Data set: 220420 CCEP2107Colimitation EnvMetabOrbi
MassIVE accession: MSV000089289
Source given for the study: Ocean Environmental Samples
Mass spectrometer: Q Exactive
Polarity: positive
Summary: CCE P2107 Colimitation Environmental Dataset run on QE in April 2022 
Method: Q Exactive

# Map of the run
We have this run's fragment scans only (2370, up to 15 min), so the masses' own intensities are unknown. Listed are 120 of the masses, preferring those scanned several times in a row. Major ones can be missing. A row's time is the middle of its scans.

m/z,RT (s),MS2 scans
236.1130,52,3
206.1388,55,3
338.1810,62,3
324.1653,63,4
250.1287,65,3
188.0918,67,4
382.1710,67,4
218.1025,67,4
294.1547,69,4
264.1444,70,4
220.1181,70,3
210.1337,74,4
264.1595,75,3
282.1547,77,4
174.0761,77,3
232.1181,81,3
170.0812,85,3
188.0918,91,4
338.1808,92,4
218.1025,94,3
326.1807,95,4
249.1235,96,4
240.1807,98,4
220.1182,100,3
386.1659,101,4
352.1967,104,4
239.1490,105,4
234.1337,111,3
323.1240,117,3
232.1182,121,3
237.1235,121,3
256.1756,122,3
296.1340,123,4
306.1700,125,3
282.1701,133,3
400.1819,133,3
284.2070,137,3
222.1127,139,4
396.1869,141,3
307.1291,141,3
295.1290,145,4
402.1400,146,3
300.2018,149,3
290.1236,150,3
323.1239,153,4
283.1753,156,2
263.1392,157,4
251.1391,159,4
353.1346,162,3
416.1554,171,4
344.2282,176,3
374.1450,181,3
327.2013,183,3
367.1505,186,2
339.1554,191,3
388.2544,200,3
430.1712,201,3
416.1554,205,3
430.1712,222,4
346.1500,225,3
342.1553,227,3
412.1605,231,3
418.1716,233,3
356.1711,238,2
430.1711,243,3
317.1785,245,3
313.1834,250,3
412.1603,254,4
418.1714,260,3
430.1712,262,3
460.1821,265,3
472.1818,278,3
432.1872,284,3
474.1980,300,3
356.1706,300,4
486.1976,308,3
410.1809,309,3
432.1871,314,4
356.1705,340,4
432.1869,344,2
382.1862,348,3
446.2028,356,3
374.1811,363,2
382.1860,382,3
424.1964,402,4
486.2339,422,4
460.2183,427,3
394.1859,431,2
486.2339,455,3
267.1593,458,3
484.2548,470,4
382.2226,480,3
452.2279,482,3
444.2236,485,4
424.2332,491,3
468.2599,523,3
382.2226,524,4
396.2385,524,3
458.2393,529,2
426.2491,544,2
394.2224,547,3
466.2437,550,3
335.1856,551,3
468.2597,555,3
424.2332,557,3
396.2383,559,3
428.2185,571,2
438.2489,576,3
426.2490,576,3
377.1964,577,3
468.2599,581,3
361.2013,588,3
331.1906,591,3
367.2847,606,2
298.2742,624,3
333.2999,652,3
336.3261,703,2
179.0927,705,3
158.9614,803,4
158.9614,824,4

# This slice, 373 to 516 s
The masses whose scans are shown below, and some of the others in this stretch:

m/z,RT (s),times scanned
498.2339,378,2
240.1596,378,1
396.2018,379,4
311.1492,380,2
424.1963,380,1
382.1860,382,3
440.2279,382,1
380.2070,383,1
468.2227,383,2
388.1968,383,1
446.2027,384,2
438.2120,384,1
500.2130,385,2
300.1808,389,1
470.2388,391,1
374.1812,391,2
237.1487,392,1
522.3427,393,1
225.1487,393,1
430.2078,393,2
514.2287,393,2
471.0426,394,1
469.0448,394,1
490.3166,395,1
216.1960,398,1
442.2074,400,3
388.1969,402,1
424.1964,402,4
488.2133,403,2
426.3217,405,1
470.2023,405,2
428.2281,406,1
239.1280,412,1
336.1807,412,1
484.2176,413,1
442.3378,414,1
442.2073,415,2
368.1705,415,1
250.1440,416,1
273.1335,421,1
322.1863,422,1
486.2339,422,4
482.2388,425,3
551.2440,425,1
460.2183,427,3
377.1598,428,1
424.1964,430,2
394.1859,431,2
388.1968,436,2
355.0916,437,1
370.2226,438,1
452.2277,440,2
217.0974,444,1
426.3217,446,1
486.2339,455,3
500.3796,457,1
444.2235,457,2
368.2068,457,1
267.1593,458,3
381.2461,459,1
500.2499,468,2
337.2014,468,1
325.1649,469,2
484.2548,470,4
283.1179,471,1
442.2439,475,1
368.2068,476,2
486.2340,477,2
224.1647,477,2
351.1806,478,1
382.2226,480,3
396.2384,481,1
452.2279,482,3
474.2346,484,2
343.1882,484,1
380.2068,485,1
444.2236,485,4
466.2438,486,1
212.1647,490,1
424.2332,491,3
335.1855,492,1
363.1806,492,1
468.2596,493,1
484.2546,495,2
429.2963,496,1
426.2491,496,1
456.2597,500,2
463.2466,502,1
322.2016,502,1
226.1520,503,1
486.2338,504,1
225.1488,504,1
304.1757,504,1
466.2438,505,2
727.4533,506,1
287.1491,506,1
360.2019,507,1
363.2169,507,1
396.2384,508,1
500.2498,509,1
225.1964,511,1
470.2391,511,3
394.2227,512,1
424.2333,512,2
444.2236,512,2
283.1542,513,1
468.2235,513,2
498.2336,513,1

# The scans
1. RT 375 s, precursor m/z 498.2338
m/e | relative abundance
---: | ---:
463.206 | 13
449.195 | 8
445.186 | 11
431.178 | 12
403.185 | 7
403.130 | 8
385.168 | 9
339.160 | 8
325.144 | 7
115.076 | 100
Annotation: Ion C24H36NO10+, likely [M+NH4]+ of C24H32O10; structure open.
Peak formulas, by exact mass: 445.186: C24H29O8+ (2 H2O + NH3 lost); 431.178: C19H29NO10+•; 339.160: C21H23O4+; 115.076: C6H11O2+

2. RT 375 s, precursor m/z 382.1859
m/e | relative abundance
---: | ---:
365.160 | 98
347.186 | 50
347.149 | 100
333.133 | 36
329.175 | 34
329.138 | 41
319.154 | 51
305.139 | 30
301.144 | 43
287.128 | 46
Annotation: Ion C19H28NO7+, likely [M+NH4]+ of C19H24O7; structure open.
Peak formulas, by exact mass: 365.160: C19H25O7+ (NH3 lost); 347.149: C19H23O6+ (H2O + NH3 lost); 333.133: C18H21O6+; 329.138: C19H21O5+ (2 H2O + NH3 lost); 319.154: C18H23O5+ (CH5NO2 lost); 305.139: C17H21O5+ (C2H7NO2 lost); 301.144: C18H21O4+; 287.128: C17H19O4+

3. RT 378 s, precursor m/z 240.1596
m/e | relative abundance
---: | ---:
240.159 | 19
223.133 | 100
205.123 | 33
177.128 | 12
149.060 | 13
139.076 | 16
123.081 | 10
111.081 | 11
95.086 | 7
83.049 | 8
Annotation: Ion formula C13H22NO3+; adduct and structure open.
Peak formulas, by exact mass: 240.159: C13H22NO3+ (precursor); 223.133: C13H19O3+ (NH3 lost); 205.123: C13H17O2+ (H2O + NH3 lost); 177.128: C12H17O+ (CH5NO2 lost); 139.076: C8H11O2+ (C5H11NO lost); 123.081: C8H11O+ (C5H11NO2 lost); 111.081: C7H11O+ (C6H11NO2 lost); 95.086: C7H11+ (C6H11NO3 lost); 83.049: C5H7O+ (C8H15NO2 lost)

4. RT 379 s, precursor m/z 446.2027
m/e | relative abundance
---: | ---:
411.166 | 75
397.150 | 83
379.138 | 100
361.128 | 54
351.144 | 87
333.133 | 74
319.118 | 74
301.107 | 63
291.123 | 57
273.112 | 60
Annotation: Ion C20H32NO10+, likely [M+NH4]+ of C20H28O10; structure open.
Peak formulas, by exact mass: 411.166: C20H27O9+ (H2O + NH3 lost); 397.150: C19H25O9+; 361.128: C19H21O7+; 351.144: C18H23O7+; 333.133: C18H21O6+; 319.118: C17H19O6+; 301.107: C17H17O5+

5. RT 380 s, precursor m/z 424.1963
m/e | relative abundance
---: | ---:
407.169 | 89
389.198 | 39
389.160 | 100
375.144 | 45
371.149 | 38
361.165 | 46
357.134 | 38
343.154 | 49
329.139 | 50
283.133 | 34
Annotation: Ion C21H30NO8+, likely [M+NH4]+ of C21H26O8; structure open.
Peak formulas, by exact mass: 389.160: C21H25O7+ (H2O + NH3 lost); 375.144: C20H23O7+; 371.149: C21H23O6+ (2 H2O + NH3 lost); 361.165: C20H25O6+ (CH5NO2 lost); 357.134: C20H21O6+; 343.154: C20H23O5+; 329.139: C19H21O5+; 283.133: C18H19O3+

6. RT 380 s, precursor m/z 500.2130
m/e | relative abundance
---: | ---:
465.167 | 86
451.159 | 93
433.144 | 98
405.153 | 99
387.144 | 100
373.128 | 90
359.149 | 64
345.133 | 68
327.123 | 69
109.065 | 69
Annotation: Ion formula C23H34NO11+; adduct and structure open.
Peak formulas, by exact mass: 387.144: C21H23O7+; 373.128: C20H21O7+; 359.149: C20H23O6+; 109.065: C7H9O+

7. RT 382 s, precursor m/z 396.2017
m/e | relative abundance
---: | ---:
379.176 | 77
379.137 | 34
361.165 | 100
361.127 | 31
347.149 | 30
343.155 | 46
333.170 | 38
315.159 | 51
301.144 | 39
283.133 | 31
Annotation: Ion C20H30NO7+, likely [M+NH4]+ of C20H26O7; structure open.
Peak formulas, by exact mass: 379.176: C20H27O7+ (NH3 lost); 361.165: C20H25O6+ (H2O + NH3 lost); 347.149: C19H23O6+; 343.155: C20H23O5+ (2 H2O + NH3 lost); 333.170: C19H25O5+ (CH5NO2 lost); 315.159: C19H23O4+; 301.144: C18H21O4+; 283.133: C18H19O3+

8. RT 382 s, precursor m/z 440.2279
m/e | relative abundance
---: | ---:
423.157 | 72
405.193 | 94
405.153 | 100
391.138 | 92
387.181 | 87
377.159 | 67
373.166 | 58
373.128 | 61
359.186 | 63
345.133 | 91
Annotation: Ion C22H34NO8+, likely [M+NH4]+ of C22H30O8; structure open.
Peak formulas, by exact mass: 387.181: C22H27O6+ (2 H2O + NH3 lost); 377.159: C20H25O7+; 373.166: C21H25O6+; 359.186: C21H27O5+; 345.133: C19H21O6+

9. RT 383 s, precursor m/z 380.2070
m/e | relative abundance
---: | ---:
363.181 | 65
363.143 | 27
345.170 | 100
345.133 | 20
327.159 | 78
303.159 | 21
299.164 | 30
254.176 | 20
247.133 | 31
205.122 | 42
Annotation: Ion formula C20H30NO6+; adduct and structure open.
Peak formulas, by exact mass: 363.181: C20H27O6+ (NH3 lost); 345.170: C20H25O5+ (H2O + NH3 lost); 327.159: C20H23O4+ (2 H2O + NH3 lost); 303.159: C18H23O4+ (C2H7NO2 lost); 299.164: C19H23O3+; 254.176: C14H24NO3+ (C6H6O3 lost); 247.133: C15H19O3+ (C5H11NO3 lost); 205.122: C13H17O2+ (C7H13NO4 lost)

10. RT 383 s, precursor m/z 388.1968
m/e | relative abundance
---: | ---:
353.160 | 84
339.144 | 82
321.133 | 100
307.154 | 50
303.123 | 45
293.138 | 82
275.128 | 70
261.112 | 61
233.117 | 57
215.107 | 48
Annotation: Ion C18H30NO8+, likely [M+NH4]+ of C18H26O8; structure open.
Peak formulas, by exact mass: 353.160: C18H25O7+ (H2O + NH3 lost); 339.144: C17H23O7+; 321.133: C17H21O6+; 307.154: C17H23O5+; 303.123: C17H19O5+; 293.138: C16H21O5+; 275.128: C16H19O4+; 261.112: C15H17O4+

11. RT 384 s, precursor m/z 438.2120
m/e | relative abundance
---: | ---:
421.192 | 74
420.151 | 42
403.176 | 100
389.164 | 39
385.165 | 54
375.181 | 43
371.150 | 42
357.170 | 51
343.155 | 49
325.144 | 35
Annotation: Ion C22H32NO8+, likely [M+NH4]+ of C22H28O8; structure open.
Peak formulas, by exact mass: 403.176: C22H27O7+ (H2O + NH3 lost); 385.165: C22H25O6+ (2 H2O + NH3 lost); 375.181: C21H27O6+ (CH5NO2 lost); 371.150: C21H23O6+; 357.170: C21H25O5+; 343.155: C20H23O5+; 325.144: C20H21O4+

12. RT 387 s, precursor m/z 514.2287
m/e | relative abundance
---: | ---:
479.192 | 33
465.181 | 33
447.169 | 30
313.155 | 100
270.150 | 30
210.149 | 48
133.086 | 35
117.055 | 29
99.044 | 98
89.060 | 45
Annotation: Ion formula C24H36NO11+; adduct and structure open. This scan alone may not settle the call.
Peak formulas, by exact mass: 479.192: C24H31O10+ (H2O + NH3 lost); 270.150: C17H20NO2+; 210.149: C12H20NO2+; 133.086: C6H13O3+; 117.055: C5H9O3+; 99.044: C5H7O2+; 89.060: C4H9O2+

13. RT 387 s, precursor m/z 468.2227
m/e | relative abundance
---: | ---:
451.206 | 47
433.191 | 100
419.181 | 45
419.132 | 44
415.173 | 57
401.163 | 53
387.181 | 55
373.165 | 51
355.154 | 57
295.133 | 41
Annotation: Ion C23H34NO9+, likely [M+NH4]+ of C23H30O9; structure open.
Peak formulas, by exact mass: 387.181: C22H27O6+; 373.165: C21H25O6+; 355.154: C21H23O5+

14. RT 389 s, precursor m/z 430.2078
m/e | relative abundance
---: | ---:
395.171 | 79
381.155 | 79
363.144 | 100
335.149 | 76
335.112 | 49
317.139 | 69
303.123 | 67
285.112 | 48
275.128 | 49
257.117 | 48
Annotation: Ion C20H32NO9+, likely [M+NH4]+ of C20H28O9; structure open.
Peak formulas, by exact mass: 395.171: C20H27O8+ (H2O + NH3 lost); 381.155: C19H25O8+; 363.144: C19H23O7+; 335.149: C18H23O6+; 335.112: C17H19O7+; 317.139: C18H21O5+; 303.123: C17H19O5+; 285.112: C17H17O4+

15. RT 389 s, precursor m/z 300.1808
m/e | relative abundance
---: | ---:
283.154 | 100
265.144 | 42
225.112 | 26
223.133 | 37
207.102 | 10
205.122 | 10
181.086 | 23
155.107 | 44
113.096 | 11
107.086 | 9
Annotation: Ion C15H26NO5+, likely [M+NH4]+ of C15H22O5; structure open.
Peak formulas, by exact mass: 283.154: C15H23O5+ (NH3 lost); 265.144: C15H21O4+ (H2O + NH3 lost); 225.112: C12H17O4+ (C3H9NO lost); 223.133: C13H19O3+ (C2H7NO2 lost); 207.102: C12H15O3+; 205.122: C13H17O2+; 181.086: C10H13O3+ (C5H13NO2 lost); 155.107: C9H15O2+ (C6H11NO3 lost); 113.096: C7H13O+ (C8H13NO4 lost); 107.086: C8H11+ (C7H15NO5 lost)

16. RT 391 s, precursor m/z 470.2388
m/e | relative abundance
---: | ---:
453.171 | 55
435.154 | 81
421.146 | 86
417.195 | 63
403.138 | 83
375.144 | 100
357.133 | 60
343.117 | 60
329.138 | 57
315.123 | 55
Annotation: Ion C23H36NO9+, likely [M+NH4]+ of C23H32O9; structure open.

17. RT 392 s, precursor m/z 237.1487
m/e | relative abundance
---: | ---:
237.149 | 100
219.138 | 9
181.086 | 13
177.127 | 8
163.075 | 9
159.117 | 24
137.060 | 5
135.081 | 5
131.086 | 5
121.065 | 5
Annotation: Ion C14H21O3+, likely [M+H]+ of C14H20O3; structure open.
Peak formulas, by exact mass: 237.149: C14H21O3+ (precursor); 219.138: C14H19O2+ (H2O lost); 181.086: C10H13O3+ (C4H8 lost); 177.127: C12H17O+ (C2H4O2 lost); 163.075: C10H11O2+ (C4H10O lost); 159.117: C12H15+ (C2H6O3 lost); 137.060: C8H9O2+ (C6H12O lost); 135.081: C9H11O+ (C5H10O2 lost); 131.086: C10H11+ (C4H10O3 lost); 121.065: C8H9O+ (C6H12O2 lost)

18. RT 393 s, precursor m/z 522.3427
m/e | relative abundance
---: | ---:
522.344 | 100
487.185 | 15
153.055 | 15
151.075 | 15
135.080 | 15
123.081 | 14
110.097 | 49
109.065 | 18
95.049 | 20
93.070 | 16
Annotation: Ion formula C29H48NO7+; adduct and structure open. This scan alone may not settle the call.
Peak formulas, by exact mass: 522.344: C29H48NO7+ (precursor); 153.055: C8H9O3+; 151.075: C9H11O2+; 135.080: C9H11O+; 123.081: C8H11O+; 110.097: C7H12N+; 109.065: C7H9O+; 95.049: C6H7O+; 93.070: C7H9+

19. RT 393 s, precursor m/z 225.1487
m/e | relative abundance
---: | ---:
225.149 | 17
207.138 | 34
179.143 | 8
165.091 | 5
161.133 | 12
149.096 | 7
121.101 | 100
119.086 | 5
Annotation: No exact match. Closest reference: 2-Methyl-3-methoxy-4-phenylbutyric acid, COC(Cc1ccccc1)C(C)C(=O)O ([M+H]+ 209.1172), shifted by +16.0313 (+CH4). (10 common, 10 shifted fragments) Formula C13H20O3, [M+H]+. Treat the relationship as a lead only.
Peak formulas, by exact mass: 225.149: C13H21O3+ (precursor); 207.138: C13H19O2+ (H2O lost); 179.143: C12H19O+ (CH2O2 lost); 165.091: C10H13O2+ (C3H8O lost); 161.133: C12H17+ (CH2O2 + H2O lost); 149.096: C10H13O+ (C3H8O2 lost); 121.101: C9H13+ (C4H8O3 lost); 119.086: C9H11+ (C4H10O3 lost)

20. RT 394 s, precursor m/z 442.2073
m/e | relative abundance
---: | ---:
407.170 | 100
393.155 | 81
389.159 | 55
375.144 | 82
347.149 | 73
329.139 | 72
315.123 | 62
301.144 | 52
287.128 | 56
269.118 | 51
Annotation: Ion C21H32NO9+, likely [M+NH4]+ of C21H28O9; structure open.
Peak formulas, by exact mass: 407.170: C21H27O8+ (H2O + NH3 lost); 393.155: C20H25O8+; 389.159: C21H25O7+ (2 H2O + NH3 lost); 375.144: C20H23O7+; 347.149: C19H23O6+; 329.139: C19H21O5+; 315.123: C18H19O5+; 301.144: C18H21O4+

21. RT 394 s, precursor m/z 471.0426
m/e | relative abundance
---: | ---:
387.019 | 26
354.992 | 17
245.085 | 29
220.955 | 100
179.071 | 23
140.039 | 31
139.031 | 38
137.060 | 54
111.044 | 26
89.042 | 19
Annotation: Small ions: 137.060 C8H9O2+, 111.044 C6H7O2+.

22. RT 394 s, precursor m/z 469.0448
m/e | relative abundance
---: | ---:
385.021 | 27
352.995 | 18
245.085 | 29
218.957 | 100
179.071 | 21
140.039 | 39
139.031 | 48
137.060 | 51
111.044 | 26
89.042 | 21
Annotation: Small ions: 137.060 C8H9O2+, 111.044 C6H7O2+.

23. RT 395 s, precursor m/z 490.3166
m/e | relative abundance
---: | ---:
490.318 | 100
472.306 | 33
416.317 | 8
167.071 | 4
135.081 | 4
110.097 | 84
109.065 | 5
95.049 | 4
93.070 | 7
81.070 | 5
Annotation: Ion formula probably C28H44NO6+.
Peak formulas, by exact mass: 490.318: C28H44NO6+ (precursor); 472.306: C28H42NO5+ (H2O lost); 416.317: C26H42NO3+ (C2H2O3 lost); 167.071: C9H11O3+; 135.081: C9H11O+; 110.097: C7H12N+; 109.065: C7H9O+; 95.049: C6H7O+; 93.070: C7H9+; 81.070: C6H9+

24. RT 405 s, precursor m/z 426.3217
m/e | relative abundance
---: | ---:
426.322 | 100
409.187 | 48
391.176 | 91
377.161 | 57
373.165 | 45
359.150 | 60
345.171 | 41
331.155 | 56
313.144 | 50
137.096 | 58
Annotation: Ion formula C24H44NO5+; adduct and structure open. This scan alone may not settle the call. Much of the strong signal is not assigned to this ion.

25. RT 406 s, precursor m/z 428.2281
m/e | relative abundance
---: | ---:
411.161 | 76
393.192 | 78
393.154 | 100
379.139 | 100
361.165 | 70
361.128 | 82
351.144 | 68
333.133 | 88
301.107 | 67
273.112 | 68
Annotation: Ion C21H34NO8+, likely [M+NH4]+ of C21H30O8; structure open.
Peak formulas, by exact mass: 393.192: C21H29O7+ (H2O + NH3 lost); 361.165: C20H25O6+; 351.144: C18H23O7+; 333.133: C18H21O6+

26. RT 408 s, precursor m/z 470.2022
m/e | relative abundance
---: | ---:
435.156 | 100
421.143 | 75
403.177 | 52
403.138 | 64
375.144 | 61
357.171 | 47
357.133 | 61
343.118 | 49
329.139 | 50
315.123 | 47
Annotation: Ion formula C22H32NO10+; adduct and structure open.
Peak formulas, by exact mass: 403.138: C21H23O8+; 375.144: C20H23O7+; 357.171: C21H25O5+; 357.133: C20H21O6+; 343.118: C19H19O6+; 329.139: C19H21O5+

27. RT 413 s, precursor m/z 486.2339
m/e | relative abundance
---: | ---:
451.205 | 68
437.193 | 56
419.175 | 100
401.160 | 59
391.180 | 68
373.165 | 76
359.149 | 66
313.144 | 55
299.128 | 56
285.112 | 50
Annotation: Ion formula probably C23H36NO10+.
Peak formulas, by exact mass: 401.160: C22H25O7+; 373.165: C21H25O6+; 359.149: C20H23O6+

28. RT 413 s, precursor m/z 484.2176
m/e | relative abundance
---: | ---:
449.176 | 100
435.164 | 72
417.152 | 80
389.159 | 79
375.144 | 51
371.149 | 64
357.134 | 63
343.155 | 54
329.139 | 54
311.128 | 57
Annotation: Ion C23H34NO10+, likely [M+NH4]+ of C23H30O10; structure open.
Peak formulas, by exact mass: 389.159: C21H25O7+; 375.144: C20H23O7+; 371.149: C21H23O6+; 357.134: C20H21O6+; 343.155: C20H23O5+

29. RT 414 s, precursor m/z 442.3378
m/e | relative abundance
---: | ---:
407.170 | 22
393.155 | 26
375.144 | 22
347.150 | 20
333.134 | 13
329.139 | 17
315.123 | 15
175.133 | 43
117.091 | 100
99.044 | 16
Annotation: [M+NH4]+ of C21H44O8; probably PPG (7), CC(O)COC(C)COC(C)COC(C)COC(C)COC(C)COC(C)CO or a near isomer. Much of the strong signal is not assigned to this ion.

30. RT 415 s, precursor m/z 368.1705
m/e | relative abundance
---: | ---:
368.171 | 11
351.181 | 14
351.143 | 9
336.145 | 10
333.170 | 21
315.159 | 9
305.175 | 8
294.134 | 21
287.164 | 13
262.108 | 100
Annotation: Ion formula probably C18H26NO7+.
Peak formulas, by exact mass: 368.171: C18H26NO7+ (precursor); 336.145: C17H22NO6+ (CH4O lost); 294.134: C15H20NO5+ (C3H6O2 lost); 262.108: C14H16NO4+ (C4H10O3 lost)

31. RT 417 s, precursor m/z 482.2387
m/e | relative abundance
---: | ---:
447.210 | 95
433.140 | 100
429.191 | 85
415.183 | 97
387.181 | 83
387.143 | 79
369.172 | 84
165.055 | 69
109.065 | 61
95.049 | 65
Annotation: Ion C24H36NO9+, likely [M+NH4]+ of C24H32O9; structure open.

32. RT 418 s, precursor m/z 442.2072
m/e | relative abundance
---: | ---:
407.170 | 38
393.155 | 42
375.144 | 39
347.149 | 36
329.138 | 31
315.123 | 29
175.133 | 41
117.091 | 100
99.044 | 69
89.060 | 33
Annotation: Ion C21H32NO9+, likely [M+NH4]+ of C21H28O9; structure open.
Peak formulas, by exact mass: 407.170: C21H27O8+ (H2O + NH3 lost); 393.155: C20H25O8+; 375.144: C20H23O7+; 347.149: C19H23O6+; 329.138: C19H21O5+; 315.123: C18H19O5+; 175.133: C9H19O3+; 117.091: C6H13O2+; 99.044: C5H7O2+; 89.060: C4H9O2+

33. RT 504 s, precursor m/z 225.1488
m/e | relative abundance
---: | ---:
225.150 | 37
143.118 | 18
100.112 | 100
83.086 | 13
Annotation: Ion formula C13H21O3+; adduct and structure open. This scan alone may not settle the call.

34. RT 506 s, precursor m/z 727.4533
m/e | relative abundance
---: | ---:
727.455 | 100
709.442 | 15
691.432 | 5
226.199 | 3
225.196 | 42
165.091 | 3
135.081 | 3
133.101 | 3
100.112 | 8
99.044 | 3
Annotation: Ion formula probably C41H63N2O9+.
Peak formulas, by exact mass: 727.455: C41H63N2O9+ (precursor); 709.442: C41H61N2O8+ (H2O lost); 691.432: C41H59N2O7+ (2 H2O lost); 225.196: C13H25N2O+; 165.091: C10H13O2+; 135.081: C9H11O+; 133.101: C10H13+; 100.112: C6H14N+; 99.044: C5H7O2+

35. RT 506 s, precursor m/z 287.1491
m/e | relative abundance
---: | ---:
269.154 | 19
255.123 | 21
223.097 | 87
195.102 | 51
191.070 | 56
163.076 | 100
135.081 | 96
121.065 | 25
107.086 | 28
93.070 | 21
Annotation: Ion C14H23O6+, likely [M+H]+ of C14H22O6; structure open.
Peak formulas, by exact mass: 255.123: C13H19O5+ (CH4O lost); 223.097: C12H15O4+; 195.102: C11H15O3+ (C3H8O3 lost); 191.070: C11H11O3+; 135.081: C9H11O+ (C5H12O5 lost); 121.065: C8H9O+ (C6H14O5 lost); 107.086: C8H11+ (C6H12O6 lost); 93.070: C7H9+ (C7H14O6 lost)

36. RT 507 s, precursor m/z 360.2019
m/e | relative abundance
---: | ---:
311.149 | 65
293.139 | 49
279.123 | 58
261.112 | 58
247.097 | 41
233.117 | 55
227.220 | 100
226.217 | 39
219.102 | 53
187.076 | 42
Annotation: Ion formula C17H30NO7+; adduct and structure open.
Peak formulas, by exact mass: 311.149: C16H23O6+; 293.139: C16H21O5+; 279.123: C15H19O5+; 261.112: C15H17O4+; 247.097: C14H15O4+; 233.117: C14H17O3+; 226.217: C14H28NO+ (C3H2O6 lost); 187.076: C12H11O2+

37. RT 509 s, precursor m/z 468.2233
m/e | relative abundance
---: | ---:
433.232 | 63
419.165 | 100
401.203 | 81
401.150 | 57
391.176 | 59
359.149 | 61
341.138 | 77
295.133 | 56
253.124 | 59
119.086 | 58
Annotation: Ion C23H34NO9+, likely [M+NH4]+ of C23H30O9; structure open.
Peak formulas, by exact mass: 391.176: C21H27O7+ (C2H7NO2 lost); 359.149: C20H23O6+; 341.138: C20H21O5+; 119.086: C9H11+

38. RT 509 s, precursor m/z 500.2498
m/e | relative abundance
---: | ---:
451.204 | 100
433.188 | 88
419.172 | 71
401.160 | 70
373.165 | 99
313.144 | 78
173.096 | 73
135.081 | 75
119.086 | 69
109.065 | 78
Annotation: Ion C24H38NO10+, likely [M+NH4]+ of C24H34O10; structure open.
Peak formulas, by exact mass: 401.160: C22H25O7+; 373.165: C21H25O6+; 173.096: C12H13O+; 135.081: C9H11O+; 119.086: C9H11+; 109.065: C7H9O+

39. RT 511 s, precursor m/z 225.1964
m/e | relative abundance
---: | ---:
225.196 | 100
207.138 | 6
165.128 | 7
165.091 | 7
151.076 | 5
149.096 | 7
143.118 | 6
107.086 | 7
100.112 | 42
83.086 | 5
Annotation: Tentatively Dicyclohexylurea, O=C(NC1CCCCC1)NC1CCCCC1 or a related isomer (C13H24N2O, [M+H]+).
Peak formulas, by exact mass: 225.196: C13H25N2O+ (precursor); 165.128: C11H17O+ (C2H8N2 lost); 143.118: C7H15N2O+ (C6H10 lost); 107.086: C8H11+ (C5H14N2O lost); 100.112: C6H14N+ (C7H11NO lost); 83.086: C6H11+ (C7H14N2O lost)
Candidates for C13H24N2O [M+H]+, with the chance of each: Dicyclohexylurea, O=C(NC1CCCCC1)NC1CCCCC1 45%; other 55%

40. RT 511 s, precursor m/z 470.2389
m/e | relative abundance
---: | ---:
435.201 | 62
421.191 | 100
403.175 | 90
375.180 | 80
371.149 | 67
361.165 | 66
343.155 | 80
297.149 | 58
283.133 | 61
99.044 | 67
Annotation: Ion C23H36NO9+, likely [M+NH4]+ of C23H32O9; structure open.
Peak formulas, by exact mass: 435.201: C23H31O8+ (H2O + NH3 lost); 403.175: C22H27O7+; 375.180: C21H27O6+; 371.149: C21H23O6+; 361.165: C20H25O6+; 343.155: C20H23O5+; 99.044: C5H7O2+

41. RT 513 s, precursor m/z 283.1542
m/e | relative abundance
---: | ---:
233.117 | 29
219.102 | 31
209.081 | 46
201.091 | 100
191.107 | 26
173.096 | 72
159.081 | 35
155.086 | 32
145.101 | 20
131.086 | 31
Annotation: Ion C15H23O5+, likely [M+H]+ of C15H22O5; structure open.
Peak formulas, by exact mass: 233.117: C14H17O3+; 219.102: C13H15O3+; 209.081: C11H13O4+ (C4H10O lost); 201.091: C13H13O2+; 191.107: C12H15O2+ (C3H8O3 lost); 173.096: C12H13O+; 155.086: C12H11+; 145.101: C11H13+ (C4H10O5 lost); 131.086: C10H11+ (C5H12O5 lost)

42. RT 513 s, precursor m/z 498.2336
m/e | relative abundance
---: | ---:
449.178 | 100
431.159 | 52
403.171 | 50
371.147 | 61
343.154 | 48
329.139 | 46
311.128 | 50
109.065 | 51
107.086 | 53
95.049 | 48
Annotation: Ion formula probably C24H36NO10+.
Peak formulas, by exact mass: 109.065: C7H9O+; 107.086: C8H11+; 95.049: C6H7O+
Candidates for C24H32O10 [M+NH4]+, with the chance of each: C=C1C(OO)CC(OC(C)=O)C2(C)C(OC(C)=O)CCC(C)=CC3OC(=O)C4(C)OC34C(O)C12 20%; CC(=O)OC1CC2OC2(C)C2C(OC(C)=O)C34OC3(C)C(=O)OC4C=C(C)CC(O)C(O)C12C 4%; CC(=O)OC1CC(C)=CC2OC(=O)C3(C)OC23C(OC(C)=O)C2C3(C)OC3CC(O)C2(C)C1O 3%; other 73%

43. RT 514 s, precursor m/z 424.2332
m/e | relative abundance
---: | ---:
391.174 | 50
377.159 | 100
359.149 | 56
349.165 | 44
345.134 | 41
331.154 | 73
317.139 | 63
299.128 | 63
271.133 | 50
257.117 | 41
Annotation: Ion formula probably C22H34NO7+.
Peak formulas, by exact mass: 349.165: C19H25O6+ (C3H9NO lost); 331.154: C19H23O5+

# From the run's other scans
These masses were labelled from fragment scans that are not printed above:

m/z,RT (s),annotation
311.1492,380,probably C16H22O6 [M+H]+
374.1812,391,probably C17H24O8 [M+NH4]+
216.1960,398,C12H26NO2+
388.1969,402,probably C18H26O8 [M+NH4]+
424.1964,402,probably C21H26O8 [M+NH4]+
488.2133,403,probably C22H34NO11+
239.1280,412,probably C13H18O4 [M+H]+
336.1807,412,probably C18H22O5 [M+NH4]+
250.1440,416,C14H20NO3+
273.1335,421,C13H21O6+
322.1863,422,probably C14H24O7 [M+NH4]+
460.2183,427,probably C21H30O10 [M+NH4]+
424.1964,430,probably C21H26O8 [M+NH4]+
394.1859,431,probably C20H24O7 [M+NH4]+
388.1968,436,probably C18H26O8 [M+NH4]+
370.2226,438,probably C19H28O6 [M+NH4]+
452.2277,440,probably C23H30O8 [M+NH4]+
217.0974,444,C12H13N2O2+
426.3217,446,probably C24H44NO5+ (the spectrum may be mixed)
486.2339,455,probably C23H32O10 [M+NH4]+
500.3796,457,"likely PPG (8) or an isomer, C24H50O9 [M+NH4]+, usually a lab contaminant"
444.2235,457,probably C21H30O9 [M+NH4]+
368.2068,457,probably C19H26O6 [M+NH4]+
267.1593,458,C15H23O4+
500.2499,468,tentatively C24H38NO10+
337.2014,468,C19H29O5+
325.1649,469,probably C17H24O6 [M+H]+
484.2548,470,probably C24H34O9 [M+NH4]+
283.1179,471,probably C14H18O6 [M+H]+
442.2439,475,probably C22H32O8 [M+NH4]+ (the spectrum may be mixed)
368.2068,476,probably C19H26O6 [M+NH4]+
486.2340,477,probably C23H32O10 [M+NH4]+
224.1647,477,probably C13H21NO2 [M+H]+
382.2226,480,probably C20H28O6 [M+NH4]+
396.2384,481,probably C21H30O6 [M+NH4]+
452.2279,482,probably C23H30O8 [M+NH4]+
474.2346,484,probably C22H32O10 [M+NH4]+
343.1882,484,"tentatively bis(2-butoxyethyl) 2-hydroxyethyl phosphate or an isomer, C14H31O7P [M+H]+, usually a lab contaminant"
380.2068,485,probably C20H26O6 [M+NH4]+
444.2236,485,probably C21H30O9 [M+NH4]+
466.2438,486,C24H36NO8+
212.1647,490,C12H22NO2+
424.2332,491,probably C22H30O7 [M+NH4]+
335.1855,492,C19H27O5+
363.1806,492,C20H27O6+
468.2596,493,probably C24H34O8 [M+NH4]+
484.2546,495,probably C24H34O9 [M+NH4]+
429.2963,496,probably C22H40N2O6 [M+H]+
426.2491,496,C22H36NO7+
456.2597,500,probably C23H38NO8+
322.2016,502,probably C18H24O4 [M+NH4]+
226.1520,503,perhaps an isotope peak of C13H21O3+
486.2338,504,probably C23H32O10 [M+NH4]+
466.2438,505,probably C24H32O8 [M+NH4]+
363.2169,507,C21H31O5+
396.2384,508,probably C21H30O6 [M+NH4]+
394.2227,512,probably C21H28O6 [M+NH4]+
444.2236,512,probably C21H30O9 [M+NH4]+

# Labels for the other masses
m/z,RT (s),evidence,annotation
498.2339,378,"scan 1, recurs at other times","probably C24H32O10 [M+NH4]+ (perhaps background, or a peak's tail)"
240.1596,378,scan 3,C13H22NO3+
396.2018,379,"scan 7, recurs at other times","probably C20H26O7 [M+NH4]+ (perhaps background, or a peak's tail)"
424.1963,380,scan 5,probably C21H26O8 [M+NH4]+
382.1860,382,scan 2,probably C19H24O7 [M+NH4]+
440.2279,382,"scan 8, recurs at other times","probably C22H30O8 [M+NH4]+ (perhaps background, or a peak's tail)"
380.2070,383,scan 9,C20H30NO6+
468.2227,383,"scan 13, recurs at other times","probably C23H30O9 [M+NH4]+ (perhaps background, or a peak's tail)"
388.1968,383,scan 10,probably C18H26O8 [M+NH4]+
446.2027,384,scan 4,probably C20H28O10 [M+NH4]+
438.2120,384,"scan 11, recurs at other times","probably C22H28O8 [M+NH4]+ (perhaps background, or a peak's tail)"
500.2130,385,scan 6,C23H34NO11+
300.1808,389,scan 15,probably C15H22O5 [M+NH4]+
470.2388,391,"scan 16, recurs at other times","probably C23H32O9 [M+NH4]+ (perhaps background, or a peak's tail)"
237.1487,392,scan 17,probably C14H20O3 [M+H]+
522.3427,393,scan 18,probably C29H48NO7+
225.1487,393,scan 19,probably C13H20O3 [M+H]+
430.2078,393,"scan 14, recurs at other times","probably C20H28O9 [M+NH4]+ (perhaps background, or a peak's tail)"
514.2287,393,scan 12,probably C24H36NO11+
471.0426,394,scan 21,unknown
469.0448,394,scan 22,unknown
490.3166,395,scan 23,tentatively C28H44NO6+
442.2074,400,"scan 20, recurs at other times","probably C21H28O9 [M+NH4]+ (perhaps background, or a peak's tail)"
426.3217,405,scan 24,probably C24H44NO5+ (the spectrum may be mixed)
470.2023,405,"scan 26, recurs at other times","C22H32NO10+ (perhaps background, or a peak's tail)"
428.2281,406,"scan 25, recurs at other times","probably C21H30O8 [M+NH4]+ (perhaps background, or a peak's tail)"
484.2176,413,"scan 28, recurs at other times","probably C23H30O10 [M+NH4]+ (perhaps background, or a peak's tail)"
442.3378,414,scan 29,"likely PPG (7) or an isomer, C21H44O8 [M+NH4]+ (the spectrum may be mixed), usually a lab contaminant"
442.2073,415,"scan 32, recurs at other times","probably C21H28O9 [M+NH4]+ (perhaps background, or a peak's tail)"
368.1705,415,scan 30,tentatively C18H26NO7+
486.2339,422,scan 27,tentatively C23H36NO10+
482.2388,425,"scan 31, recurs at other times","probably C24H32O9 [M+NH4]+ (perhaps background, or a peak's tail)"
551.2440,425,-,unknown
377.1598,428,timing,probably [M+H]+ of the molecule that gives 394.1859 (C20H24O7)
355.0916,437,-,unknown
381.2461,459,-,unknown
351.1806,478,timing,probably [M+H]+ of the molecule that gives 368.2068 (C19H26O6)
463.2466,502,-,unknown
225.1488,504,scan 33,probably C13H21O3+
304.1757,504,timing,probably [M+NH4]+ of the molecule that gives 287.1491 (C14H22O6)
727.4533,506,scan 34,tentatively C41H63N2O9+
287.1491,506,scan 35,probably C14H22O6 [M+H]+
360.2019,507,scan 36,C17H30NO7+
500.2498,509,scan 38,probably C24H34O10 [M+NH4]+
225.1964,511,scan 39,"tentatively Dicyclohexylurea or an isomer, C13H24N2O [M+H]+, usually a lab contaminant"
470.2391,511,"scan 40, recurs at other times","probably C23H32O9 [M+NH4]+ (perhaps background, or a peak's tail)"
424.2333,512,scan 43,tentatively C22H34NO7+
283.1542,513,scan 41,probably C15H22O5 [M+H]+
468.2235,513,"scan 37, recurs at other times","probably C23H30O9 [M+NH4]+ (perhaps background, or a peak's tail)"
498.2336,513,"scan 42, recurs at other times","tentatively C24H36NO10+ (perhaps background, or a peak's tail)"

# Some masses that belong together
- At 431 s, 2 masses probably come from one molecule, C20H24O7: 394.1859 [M+NH4]+ and 377.1598 [M+H]+.
- At 476 s, 2 masses probably come from one molecule, C19H26O6: 368.2068 [M+NH4]+ and 351.1806 [M+H]+.
- At 506 s, 2 masses probably come from one molecule, C14H22O6: 287.1491 [M+H]+ and 304.1757 [M+NH4]+.